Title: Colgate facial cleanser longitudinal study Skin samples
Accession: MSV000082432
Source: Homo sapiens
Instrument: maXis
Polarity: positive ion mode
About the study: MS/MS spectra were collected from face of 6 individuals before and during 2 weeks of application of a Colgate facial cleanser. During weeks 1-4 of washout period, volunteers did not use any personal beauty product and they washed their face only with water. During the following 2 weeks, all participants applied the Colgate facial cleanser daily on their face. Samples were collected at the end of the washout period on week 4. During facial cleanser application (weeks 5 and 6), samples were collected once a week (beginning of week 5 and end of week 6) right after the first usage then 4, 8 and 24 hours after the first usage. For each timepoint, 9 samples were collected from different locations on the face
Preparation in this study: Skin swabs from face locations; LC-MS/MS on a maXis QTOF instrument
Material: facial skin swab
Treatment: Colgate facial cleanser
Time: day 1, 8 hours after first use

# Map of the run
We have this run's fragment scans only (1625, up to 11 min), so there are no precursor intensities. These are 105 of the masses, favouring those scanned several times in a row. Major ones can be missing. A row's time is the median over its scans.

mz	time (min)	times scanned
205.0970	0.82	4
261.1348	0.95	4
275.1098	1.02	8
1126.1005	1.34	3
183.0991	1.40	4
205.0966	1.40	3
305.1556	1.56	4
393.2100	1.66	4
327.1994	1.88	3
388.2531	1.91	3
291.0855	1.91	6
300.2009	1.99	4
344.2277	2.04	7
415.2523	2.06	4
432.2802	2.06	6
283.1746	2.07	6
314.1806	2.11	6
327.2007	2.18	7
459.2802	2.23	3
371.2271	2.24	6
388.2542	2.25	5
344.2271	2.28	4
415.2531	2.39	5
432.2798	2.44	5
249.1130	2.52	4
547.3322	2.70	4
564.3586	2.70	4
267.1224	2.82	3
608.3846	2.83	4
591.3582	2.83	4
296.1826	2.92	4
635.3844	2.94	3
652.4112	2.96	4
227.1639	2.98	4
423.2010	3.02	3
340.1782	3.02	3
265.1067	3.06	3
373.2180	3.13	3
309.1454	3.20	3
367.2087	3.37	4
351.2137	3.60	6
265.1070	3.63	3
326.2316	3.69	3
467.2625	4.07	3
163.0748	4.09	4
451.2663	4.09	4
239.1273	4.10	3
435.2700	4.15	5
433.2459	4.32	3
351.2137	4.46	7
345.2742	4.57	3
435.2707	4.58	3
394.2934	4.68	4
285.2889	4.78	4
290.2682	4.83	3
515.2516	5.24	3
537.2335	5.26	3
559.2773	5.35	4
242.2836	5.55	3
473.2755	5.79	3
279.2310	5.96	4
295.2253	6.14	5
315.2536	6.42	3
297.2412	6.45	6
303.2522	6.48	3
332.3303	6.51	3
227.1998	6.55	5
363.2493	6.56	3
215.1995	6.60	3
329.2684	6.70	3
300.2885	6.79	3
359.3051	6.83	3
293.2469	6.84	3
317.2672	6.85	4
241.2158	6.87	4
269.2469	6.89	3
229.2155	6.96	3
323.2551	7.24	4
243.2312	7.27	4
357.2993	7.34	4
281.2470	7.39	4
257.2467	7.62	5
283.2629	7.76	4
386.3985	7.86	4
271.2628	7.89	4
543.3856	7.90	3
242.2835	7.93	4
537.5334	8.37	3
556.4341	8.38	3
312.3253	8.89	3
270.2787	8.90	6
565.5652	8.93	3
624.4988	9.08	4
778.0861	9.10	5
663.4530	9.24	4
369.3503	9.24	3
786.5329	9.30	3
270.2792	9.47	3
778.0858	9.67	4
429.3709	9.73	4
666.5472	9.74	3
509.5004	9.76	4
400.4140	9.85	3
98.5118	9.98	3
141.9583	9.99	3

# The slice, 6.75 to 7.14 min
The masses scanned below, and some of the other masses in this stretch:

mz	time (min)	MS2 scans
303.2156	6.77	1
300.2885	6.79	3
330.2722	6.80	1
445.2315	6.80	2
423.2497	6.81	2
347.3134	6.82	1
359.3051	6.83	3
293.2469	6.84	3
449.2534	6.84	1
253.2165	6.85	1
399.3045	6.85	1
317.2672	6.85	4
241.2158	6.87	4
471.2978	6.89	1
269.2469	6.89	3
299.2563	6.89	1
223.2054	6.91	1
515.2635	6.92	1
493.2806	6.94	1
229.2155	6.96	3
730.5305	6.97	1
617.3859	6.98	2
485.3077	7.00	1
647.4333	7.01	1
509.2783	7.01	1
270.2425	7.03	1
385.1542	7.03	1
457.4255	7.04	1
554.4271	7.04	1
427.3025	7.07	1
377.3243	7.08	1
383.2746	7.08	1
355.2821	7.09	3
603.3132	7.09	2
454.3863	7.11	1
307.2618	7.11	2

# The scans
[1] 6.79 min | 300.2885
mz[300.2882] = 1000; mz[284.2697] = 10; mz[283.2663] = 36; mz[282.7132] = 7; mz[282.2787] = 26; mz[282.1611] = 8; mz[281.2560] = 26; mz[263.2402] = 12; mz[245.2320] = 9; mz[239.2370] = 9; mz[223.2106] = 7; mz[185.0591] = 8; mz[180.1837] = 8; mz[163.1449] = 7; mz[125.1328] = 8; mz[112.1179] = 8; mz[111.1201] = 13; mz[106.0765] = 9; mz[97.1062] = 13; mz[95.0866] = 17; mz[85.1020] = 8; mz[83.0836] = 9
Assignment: C18H38NO2+; most likely C18H37NO2 as [M+H]+. No structure assigned.

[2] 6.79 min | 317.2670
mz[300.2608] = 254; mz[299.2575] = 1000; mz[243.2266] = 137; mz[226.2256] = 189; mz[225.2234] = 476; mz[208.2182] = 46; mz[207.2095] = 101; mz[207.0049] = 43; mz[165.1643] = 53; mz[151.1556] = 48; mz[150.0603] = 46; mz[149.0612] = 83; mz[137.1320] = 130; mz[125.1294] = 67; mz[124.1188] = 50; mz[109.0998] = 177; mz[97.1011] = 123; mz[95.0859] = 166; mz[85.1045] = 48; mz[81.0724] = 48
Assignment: A weak lead: MG 15:0, C18H36O4, [M+H]+. This scan alone may not settle the call.
Annotated peaks: 95.0859: C7H11+; 97.1011: C7H13+; 109.0998: C8H13+; 137.1320: C10H17+; 165.1643: C12H21+; 207.2095: C15H27+; 299.2575: C18H35O3+ loss of H2O

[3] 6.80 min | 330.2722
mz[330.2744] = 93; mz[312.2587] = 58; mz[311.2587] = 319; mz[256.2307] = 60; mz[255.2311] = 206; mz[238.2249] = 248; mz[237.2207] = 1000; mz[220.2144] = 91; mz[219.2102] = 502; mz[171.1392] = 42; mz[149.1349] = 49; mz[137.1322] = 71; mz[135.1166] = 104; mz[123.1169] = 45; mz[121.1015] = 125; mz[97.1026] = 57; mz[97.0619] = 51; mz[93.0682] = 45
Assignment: A weak lead: MG 16:1, C19H36O4, [M+H]+. What was isolated is the M+1 isotope of that ion.

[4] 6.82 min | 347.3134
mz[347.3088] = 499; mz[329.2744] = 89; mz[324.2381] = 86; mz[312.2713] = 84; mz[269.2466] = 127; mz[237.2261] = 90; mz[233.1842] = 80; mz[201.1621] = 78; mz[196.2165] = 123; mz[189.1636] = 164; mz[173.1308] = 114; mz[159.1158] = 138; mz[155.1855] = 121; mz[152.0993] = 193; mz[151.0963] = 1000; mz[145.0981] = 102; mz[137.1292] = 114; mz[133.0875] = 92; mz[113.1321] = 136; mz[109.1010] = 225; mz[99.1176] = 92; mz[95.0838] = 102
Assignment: C20H43O4+; most likely C20H42O4 as [M+H]+. No structure assigned. This scan alone may not settle the call.
Possible structures for C20H42O4 [M+H]+ (probability): 0.31 2-[2-(2-tetradecoxyethoxy)ethoxy]ethanol, CCCCCCCCCCCCCCOCCOCCOCCO; 0.04 1-[2-[2-(2-hexoxyethoxy)ethoxy]ethoxy]octane, CCCCCCCCOCCOCCOCCOCCCCCC; 0.04 1-[2-[2-(2-heptoxyethoxy)ethoxy]ethoxy]heptane, CCCCCCCOCCOCCOCCOCCCCCCC; 0.03 2-[2-(2-tetradecan-5-yloxyethoxy)ethoxy]ethanol, CCCCCCCCCC(CCCC)OCCOCCOCCO; 0.03 2-[2-(2-tetradecan-7-yloxyethoxy)ethoxy]ethanol, CCCCCCCC(CCCCCC)OCCOCCOCCO; 0.55 other
Annotated peaks: 99.1176: C7H15+; 109.1010: C8H13+; 113.1321: C8H17+; 151.0963: C6H15O4+; 189.1636: C14H21+; 269.2466: C17H33O2+

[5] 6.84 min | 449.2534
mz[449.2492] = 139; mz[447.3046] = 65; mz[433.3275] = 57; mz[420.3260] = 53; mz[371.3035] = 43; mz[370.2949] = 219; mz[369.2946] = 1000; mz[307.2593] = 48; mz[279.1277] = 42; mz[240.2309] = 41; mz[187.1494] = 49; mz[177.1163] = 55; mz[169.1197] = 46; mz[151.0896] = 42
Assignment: [M+Na]+ of C20H42O7S; probably 2-[2-(2-tetradecoxyethoxy)ethoxy]ethyl hydrogen sulfate, CCCCCCCCCCCCCCOCCOCCOCCOS(=O)(=O)O or a near isomer. Likely class: Organic sulfuric acids and derivatives.
Annotated peaks: 169.1197: C8H18NaO2+; 187.1494: C14H19+; 279.1277: C12H23O5S+; 307.2593: C18H36NaO2+; 369.2946: C20H42NaO4+ loss of SO3; 449.2492: C20H42NaO7S+ precursor

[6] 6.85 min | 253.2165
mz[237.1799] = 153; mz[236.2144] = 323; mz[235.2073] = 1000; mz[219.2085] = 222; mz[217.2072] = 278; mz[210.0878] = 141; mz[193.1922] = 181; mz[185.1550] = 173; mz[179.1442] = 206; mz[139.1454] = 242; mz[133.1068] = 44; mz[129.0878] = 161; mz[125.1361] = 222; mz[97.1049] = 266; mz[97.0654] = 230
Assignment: C16H29O2+; most likely C16H28O2 as [M+H]+. No structure assigned.

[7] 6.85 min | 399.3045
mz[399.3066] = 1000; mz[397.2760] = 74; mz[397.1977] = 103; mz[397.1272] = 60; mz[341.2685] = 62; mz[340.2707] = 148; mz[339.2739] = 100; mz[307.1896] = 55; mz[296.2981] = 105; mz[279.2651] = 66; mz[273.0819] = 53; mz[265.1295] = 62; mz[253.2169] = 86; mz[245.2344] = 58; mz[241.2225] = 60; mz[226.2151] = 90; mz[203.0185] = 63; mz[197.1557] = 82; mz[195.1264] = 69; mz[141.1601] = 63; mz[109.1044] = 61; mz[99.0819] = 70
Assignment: Best ion formula, uncertain: C21H44NaO5+. This ion alone may not settle the call.

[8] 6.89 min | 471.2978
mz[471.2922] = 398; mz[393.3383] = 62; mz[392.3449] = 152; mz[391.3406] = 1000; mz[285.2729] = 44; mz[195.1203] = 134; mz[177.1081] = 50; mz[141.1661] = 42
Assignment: Best ion formula, uncertain: C22H47O8S+. This ion alone may not settle the call.
Annotated peaks: 195.1203: C12H19S+; 391.3406: C22H47O5+ loss of SO3

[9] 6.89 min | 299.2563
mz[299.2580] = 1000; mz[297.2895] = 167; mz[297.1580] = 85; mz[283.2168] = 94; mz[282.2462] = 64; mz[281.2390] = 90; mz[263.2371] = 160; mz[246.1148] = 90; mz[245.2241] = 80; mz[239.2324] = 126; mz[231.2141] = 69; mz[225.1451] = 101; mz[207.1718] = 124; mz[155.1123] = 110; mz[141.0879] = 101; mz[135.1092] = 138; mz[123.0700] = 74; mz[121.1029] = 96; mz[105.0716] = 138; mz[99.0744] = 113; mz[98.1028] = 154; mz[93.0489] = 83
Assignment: Ion formula C18H35O3+; adduct and structure open. This scan alone may not settle the call. Much of the strong signal is not assigned to this ion.

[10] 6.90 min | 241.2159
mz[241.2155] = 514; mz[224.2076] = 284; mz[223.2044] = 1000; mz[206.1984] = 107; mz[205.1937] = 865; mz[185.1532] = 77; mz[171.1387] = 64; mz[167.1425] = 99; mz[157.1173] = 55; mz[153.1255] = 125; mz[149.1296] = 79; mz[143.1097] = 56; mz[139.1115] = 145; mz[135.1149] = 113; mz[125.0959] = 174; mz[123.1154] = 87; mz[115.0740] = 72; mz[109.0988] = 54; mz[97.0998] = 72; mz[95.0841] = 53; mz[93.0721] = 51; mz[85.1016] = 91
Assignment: C15H29O2+; most likely C15H28O2 as [M+H]+. No structure assigned.
Annotated peaks: 85.1016: C6H13+; 95.0841: C7H11+; 97.0998: C7H13+; 115.0740: C6H11O2+; 123.1154: C9H15+; 125.0959: C8H13O+; 139.1115: C9H15O+; 167.1425: C11H19O+ loss of C4H10O; 171.1387: C10H19O2+ loss of C5H10; 185.1532: C11H21O2+ loss of C4H8; 205.1937: C15H25+ loss of 2 H2O; 223.2044: C15H27O+ loss of H2O; 241.2155: C15H29O2+ precursor

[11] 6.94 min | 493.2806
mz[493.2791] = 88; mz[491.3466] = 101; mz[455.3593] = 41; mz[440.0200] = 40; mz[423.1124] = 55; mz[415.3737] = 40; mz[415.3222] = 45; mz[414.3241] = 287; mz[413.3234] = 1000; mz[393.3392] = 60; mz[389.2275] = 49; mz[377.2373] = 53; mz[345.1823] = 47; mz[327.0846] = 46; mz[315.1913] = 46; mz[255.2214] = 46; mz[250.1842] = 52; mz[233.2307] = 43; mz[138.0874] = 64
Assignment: [M+Na]+ of C22H46O8S; a weak lead is CCCCCCCCCCCCCCOCCOCCOCCOCCOS(=O)(=O)O or something close to it. Likely class: Organic sulfuric acids and derivatives. This scan alone may not settle the call.
Annotated peaks: 377.2373: C19H37O5S+; 413.3234: C22H46NaO5+ loss of SO3; 493.2791: C22H46NaO8S+ precursor

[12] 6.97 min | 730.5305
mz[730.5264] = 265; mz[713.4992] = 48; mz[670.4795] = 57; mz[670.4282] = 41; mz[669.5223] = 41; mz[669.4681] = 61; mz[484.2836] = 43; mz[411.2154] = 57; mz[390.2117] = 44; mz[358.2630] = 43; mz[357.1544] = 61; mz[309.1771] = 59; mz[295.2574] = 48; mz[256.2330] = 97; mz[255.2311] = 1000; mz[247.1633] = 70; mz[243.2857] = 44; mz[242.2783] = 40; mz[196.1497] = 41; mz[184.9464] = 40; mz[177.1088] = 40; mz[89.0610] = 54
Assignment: [M+NH4]+ of C36H72O13; a weak lead is CCCCCCCCCCCCCC(=O)OCCOCCOCCOCCOCCOCCOCCOCCOCCOCCOCCO or something close to it. Likely class: Fatty Acyls. This scan alone may not settle the call.
Annotated peaks: 255.2311: C16H31O2+; 357.1544: C17H25O8+; 390.2117: C18H32NO8+; 713.4992: C36H73O13+ loss of NH3; 730.5264: C36H76NO13+ precursor

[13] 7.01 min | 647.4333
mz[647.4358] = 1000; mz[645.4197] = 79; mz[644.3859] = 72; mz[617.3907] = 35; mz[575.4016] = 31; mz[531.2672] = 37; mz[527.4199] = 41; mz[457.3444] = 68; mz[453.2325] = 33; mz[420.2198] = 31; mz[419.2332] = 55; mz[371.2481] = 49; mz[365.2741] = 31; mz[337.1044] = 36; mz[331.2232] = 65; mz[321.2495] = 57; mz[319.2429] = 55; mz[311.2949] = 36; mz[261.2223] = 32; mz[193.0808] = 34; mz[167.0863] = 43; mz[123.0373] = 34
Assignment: Best ion formula, uncertain: C32H64NaO11+. This ion alone may not settle the call.

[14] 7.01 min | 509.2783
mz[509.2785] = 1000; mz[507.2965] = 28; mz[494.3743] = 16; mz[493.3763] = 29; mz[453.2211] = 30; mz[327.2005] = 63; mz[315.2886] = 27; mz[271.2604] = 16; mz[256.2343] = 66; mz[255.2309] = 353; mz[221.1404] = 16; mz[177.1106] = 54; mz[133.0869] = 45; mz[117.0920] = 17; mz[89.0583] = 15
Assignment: Best ion formula, uncertain: C29H43NaO4P+. This ion alone may not settle the call.

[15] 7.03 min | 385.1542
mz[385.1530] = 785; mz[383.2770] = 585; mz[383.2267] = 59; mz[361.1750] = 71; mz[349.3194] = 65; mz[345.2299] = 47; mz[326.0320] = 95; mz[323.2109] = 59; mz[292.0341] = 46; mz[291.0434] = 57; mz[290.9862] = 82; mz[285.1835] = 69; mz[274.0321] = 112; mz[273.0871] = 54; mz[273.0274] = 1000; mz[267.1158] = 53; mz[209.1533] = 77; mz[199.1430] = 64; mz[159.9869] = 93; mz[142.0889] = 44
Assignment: Tentatively 2-Ethylhexyl diphenyl phosphate, CCCCC(CC)COP(=O)(Oc1ccccc1)Oc1ccccc1 (C20H27O4P, [M+Na]+).
Possible structures for C20H27O4P [M+Na]+ (probability): 0.61 2-Ethylhexyl diphenyl phosphate, CCCCC(CC)COP(=O)(Oc1ccccc1)Oc1ccccc1; 0.39 other
Annotated peaks: 273.0274: C12H11NaO4P+; 385.1530: C20H27NaO4P+ precursor

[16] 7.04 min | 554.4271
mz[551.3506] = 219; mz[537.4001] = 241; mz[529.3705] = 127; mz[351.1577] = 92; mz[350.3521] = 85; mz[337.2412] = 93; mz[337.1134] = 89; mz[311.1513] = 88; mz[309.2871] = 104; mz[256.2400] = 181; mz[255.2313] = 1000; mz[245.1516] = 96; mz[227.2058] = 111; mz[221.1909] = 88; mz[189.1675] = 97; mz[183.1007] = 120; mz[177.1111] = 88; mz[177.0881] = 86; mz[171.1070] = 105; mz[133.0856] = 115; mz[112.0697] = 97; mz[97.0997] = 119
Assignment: Tentative formulas, best first: C34H56N3O3+ 0.23. Mass differences fit NH3 to 537.4001. Low-mass fragments fit 97.0997 C7H13+.

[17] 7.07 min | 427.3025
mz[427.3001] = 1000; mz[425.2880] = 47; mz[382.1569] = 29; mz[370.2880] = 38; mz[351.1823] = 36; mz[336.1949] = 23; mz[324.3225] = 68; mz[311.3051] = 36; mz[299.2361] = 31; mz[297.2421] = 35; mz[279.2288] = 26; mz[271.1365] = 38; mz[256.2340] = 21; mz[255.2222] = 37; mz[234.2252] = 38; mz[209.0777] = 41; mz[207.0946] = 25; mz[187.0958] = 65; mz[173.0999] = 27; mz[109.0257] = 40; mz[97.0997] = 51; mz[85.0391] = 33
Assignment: Low-mass fragments fit 85.0391 C3H5N2O+.

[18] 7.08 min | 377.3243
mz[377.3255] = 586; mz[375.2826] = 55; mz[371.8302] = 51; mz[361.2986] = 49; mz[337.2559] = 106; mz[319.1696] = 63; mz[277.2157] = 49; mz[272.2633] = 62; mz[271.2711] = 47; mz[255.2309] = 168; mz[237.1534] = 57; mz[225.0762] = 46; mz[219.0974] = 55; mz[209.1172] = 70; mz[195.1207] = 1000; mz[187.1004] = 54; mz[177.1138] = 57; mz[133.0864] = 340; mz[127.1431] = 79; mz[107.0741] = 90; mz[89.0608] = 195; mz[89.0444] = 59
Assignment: Ion formula C21H45O5+; adduct and structure open. This scan alone may not settle the call.

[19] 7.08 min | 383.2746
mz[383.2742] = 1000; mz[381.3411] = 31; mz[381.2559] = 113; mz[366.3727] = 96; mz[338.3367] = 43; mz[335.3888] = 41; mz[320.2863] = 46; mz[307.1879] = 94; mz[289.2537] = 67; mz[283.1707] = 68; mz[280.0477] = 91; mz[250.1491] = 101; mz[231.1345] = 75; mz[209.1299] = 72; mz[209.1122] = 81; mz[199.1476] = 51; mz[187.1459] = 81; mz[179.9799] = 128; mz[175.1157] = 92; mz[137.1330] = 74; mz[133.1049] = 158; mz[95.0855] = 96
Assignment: Low-mass fragments fit 137.1330 C10H17+, 95.0855 C7H11+.

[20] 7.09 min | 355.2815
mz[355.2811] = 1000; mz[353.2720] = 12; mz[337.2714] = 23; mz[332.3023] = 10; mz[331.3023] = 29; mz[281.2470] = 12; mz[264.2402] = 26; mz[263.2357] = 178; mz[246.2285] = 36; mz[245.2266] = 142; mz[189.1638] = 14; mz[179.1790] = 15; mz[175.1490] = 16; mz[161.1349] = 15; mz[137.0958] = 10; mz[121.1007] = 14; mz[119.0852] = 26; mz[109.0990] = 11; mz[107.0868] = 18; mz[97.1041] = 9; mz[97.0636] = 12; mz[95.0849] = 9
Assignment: Ion formula C21H39O4+; adduct and structure open.
Annotated peaks: 95.0849: C7H11+; 97.0636: C6H9O+; 119.0852: C9H11+; 121.1007: C9H13+; 137.0958: C9H13O+; 175.1490: C13H19+; 179.1790: C13H23+; 189.1638: C14H21+; 245.2266: C18H29+; 263.2357: C18H31O+ loss of C3H8O3; 281.2470: C18H33O2+ loss of C3H6O2; 337.2714: C21H37O3+ loss of H2O; 355.2811: C21H39O4+ precursor

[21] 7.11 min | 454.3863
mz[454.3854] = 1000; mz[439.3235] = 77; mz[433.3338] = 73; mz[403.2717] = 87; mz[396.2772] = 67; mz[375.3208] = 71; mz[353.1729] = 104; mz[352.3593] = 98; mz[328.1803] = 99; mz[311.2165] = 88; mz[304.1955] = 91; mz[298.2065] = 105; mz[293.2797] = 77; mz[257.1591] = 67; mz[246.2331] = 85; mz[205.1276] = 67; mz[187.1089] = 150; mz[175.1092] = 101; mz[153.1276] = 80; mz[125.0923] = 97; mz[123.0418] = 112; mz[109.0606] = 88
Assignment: Best ion formula, uncertain: C27H52NO4+. This scan alone may not settle the call.

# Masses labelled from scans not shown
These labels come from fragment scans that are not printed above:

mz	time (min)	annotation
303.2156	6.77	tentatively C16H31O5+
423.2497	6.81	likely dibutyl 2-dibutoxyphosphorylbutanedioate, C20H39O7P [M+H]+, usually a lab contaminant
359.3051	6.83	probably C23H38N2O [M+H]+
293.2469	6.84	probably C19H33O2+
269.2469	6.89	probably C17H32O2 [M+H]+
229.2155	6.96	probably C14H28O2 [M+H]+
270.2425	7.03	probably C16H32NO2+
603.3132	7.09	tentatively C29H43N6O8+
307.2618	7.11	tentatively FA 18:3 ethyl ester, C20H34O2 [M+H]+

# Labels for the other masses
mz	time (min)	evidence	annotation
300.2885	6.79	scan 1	probably C18H37NO2 [M+H]+
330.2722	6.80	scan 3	perhaps an isotope peak of C19H37O4+
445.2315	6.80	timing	probably [M+Na]+ of the molecule that gives 423.2497 (likely dibutyl 2-dibutoxyphosphorylbutanedioate), usually a lab contaminant
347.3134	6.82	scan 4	probably C20H42O4 [M+H]+
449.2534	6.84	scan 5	likely 2-[2-(2-tetradecoxyethoxy)ethoxy]ethyl hydrogen sulfate or an isomer, C20H42O7S [M+Na]+, usually a lab contaminant
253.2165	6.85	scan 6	probably C16H28O2 [M+H]+
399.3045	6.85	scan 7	tentatively C21H44NaO5+
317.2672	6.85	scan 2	tentatively MG 15:0, C18H36O4 [M+H]+
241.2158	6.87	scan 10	probably C15H28O2 [M+H]+
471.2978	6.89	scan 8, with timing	probably [M+H]+ of the molecule that gives 493.2806 (tentatively CCCCCCCCCCCCCCOCCOCCOCCOCCOS(=O)(=O)O or an isomer), usually a lab contaminant
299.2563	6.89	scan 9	probably C18H35O3+ (the spectrum may be mixed)
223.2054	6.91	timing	probably [M+H-H2O]+ of the molecule that gives 241.2158 (C15H28O2)
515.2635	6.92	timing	probably [M+2Na-H]+ of the molecule that gives 493.2806 (tentatively CCCCCCCCCCCCCCOCCOCCOCCOCCOS(=O)(=O)O or an isomer), usually a lab contaminant
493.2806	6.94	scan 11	tentatively CCCCCCCCCCCCCCOCCOCCOCCOCCOS(=O)(=O)O or an isomer, C22H46O8S [M+Na]+, usually a lab contaminant
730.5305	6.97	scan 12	tentatively CCCCCCCCCCCCCC(=O)OCCOCCOCCOCCOCCOCCOCCOCCOCCOCCOCCO or an isomer, C36H72O13 [M+NH4]+, usually a lab contaminant
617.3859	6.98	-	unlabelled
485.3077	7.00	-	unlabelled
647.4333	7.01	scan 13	tentatively C32H64NaO11+
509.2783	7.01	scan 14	tentatively C29H43NaO4P+
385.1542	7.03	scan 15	tentatively 2-Ethylhexyl diphenyl phosphate, C20H27O4P [M+Na]+, usually a lab contaminant
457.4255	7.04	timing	probably [2M+H]+ of the molecule that gives 229.2155 (C14H28O2)
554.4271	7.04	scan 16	unlabelled
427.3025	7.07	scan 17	unlabelled
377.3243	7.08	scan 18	probably C21H45O5+
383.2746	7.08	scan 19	unlabelled
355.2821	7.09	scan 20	C21H39O4+
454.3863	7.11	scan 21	tentatively C27H52NO4+

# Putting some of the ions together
- At 6.81 min, 2 masses probably come from one molecule, likely dibutyl 2-dibutoxyphosphorylbutanedioate (C20H39O7P), usually a lab contaminant: 423.2497 [M+H]+ and 445.2315 [M+Na]+.
- At 6.87 min, 2 masses probably come from one molecule, C15H28O2: 241.2158 [M+H]+ and 223.2054 [M+H-H2O]+.
- At 6.94 min, 3 masses probably come from one molecule, tentatively CCCCCCCCCCCCCCOCCOCCOCCOCCOS(=O)(=O)O or an isomer (C22H46O8S), usually a lab contaminant: 493.2806 [M+Na]+, 471.2978 [M+H]+ and 515.2635 [M+2Na-H]+.
- At 6.96 min, 2 masses probably come from one molecule, C14H28O2: 229.2155 [M+H]+ and 457.4255 [2M+H]+.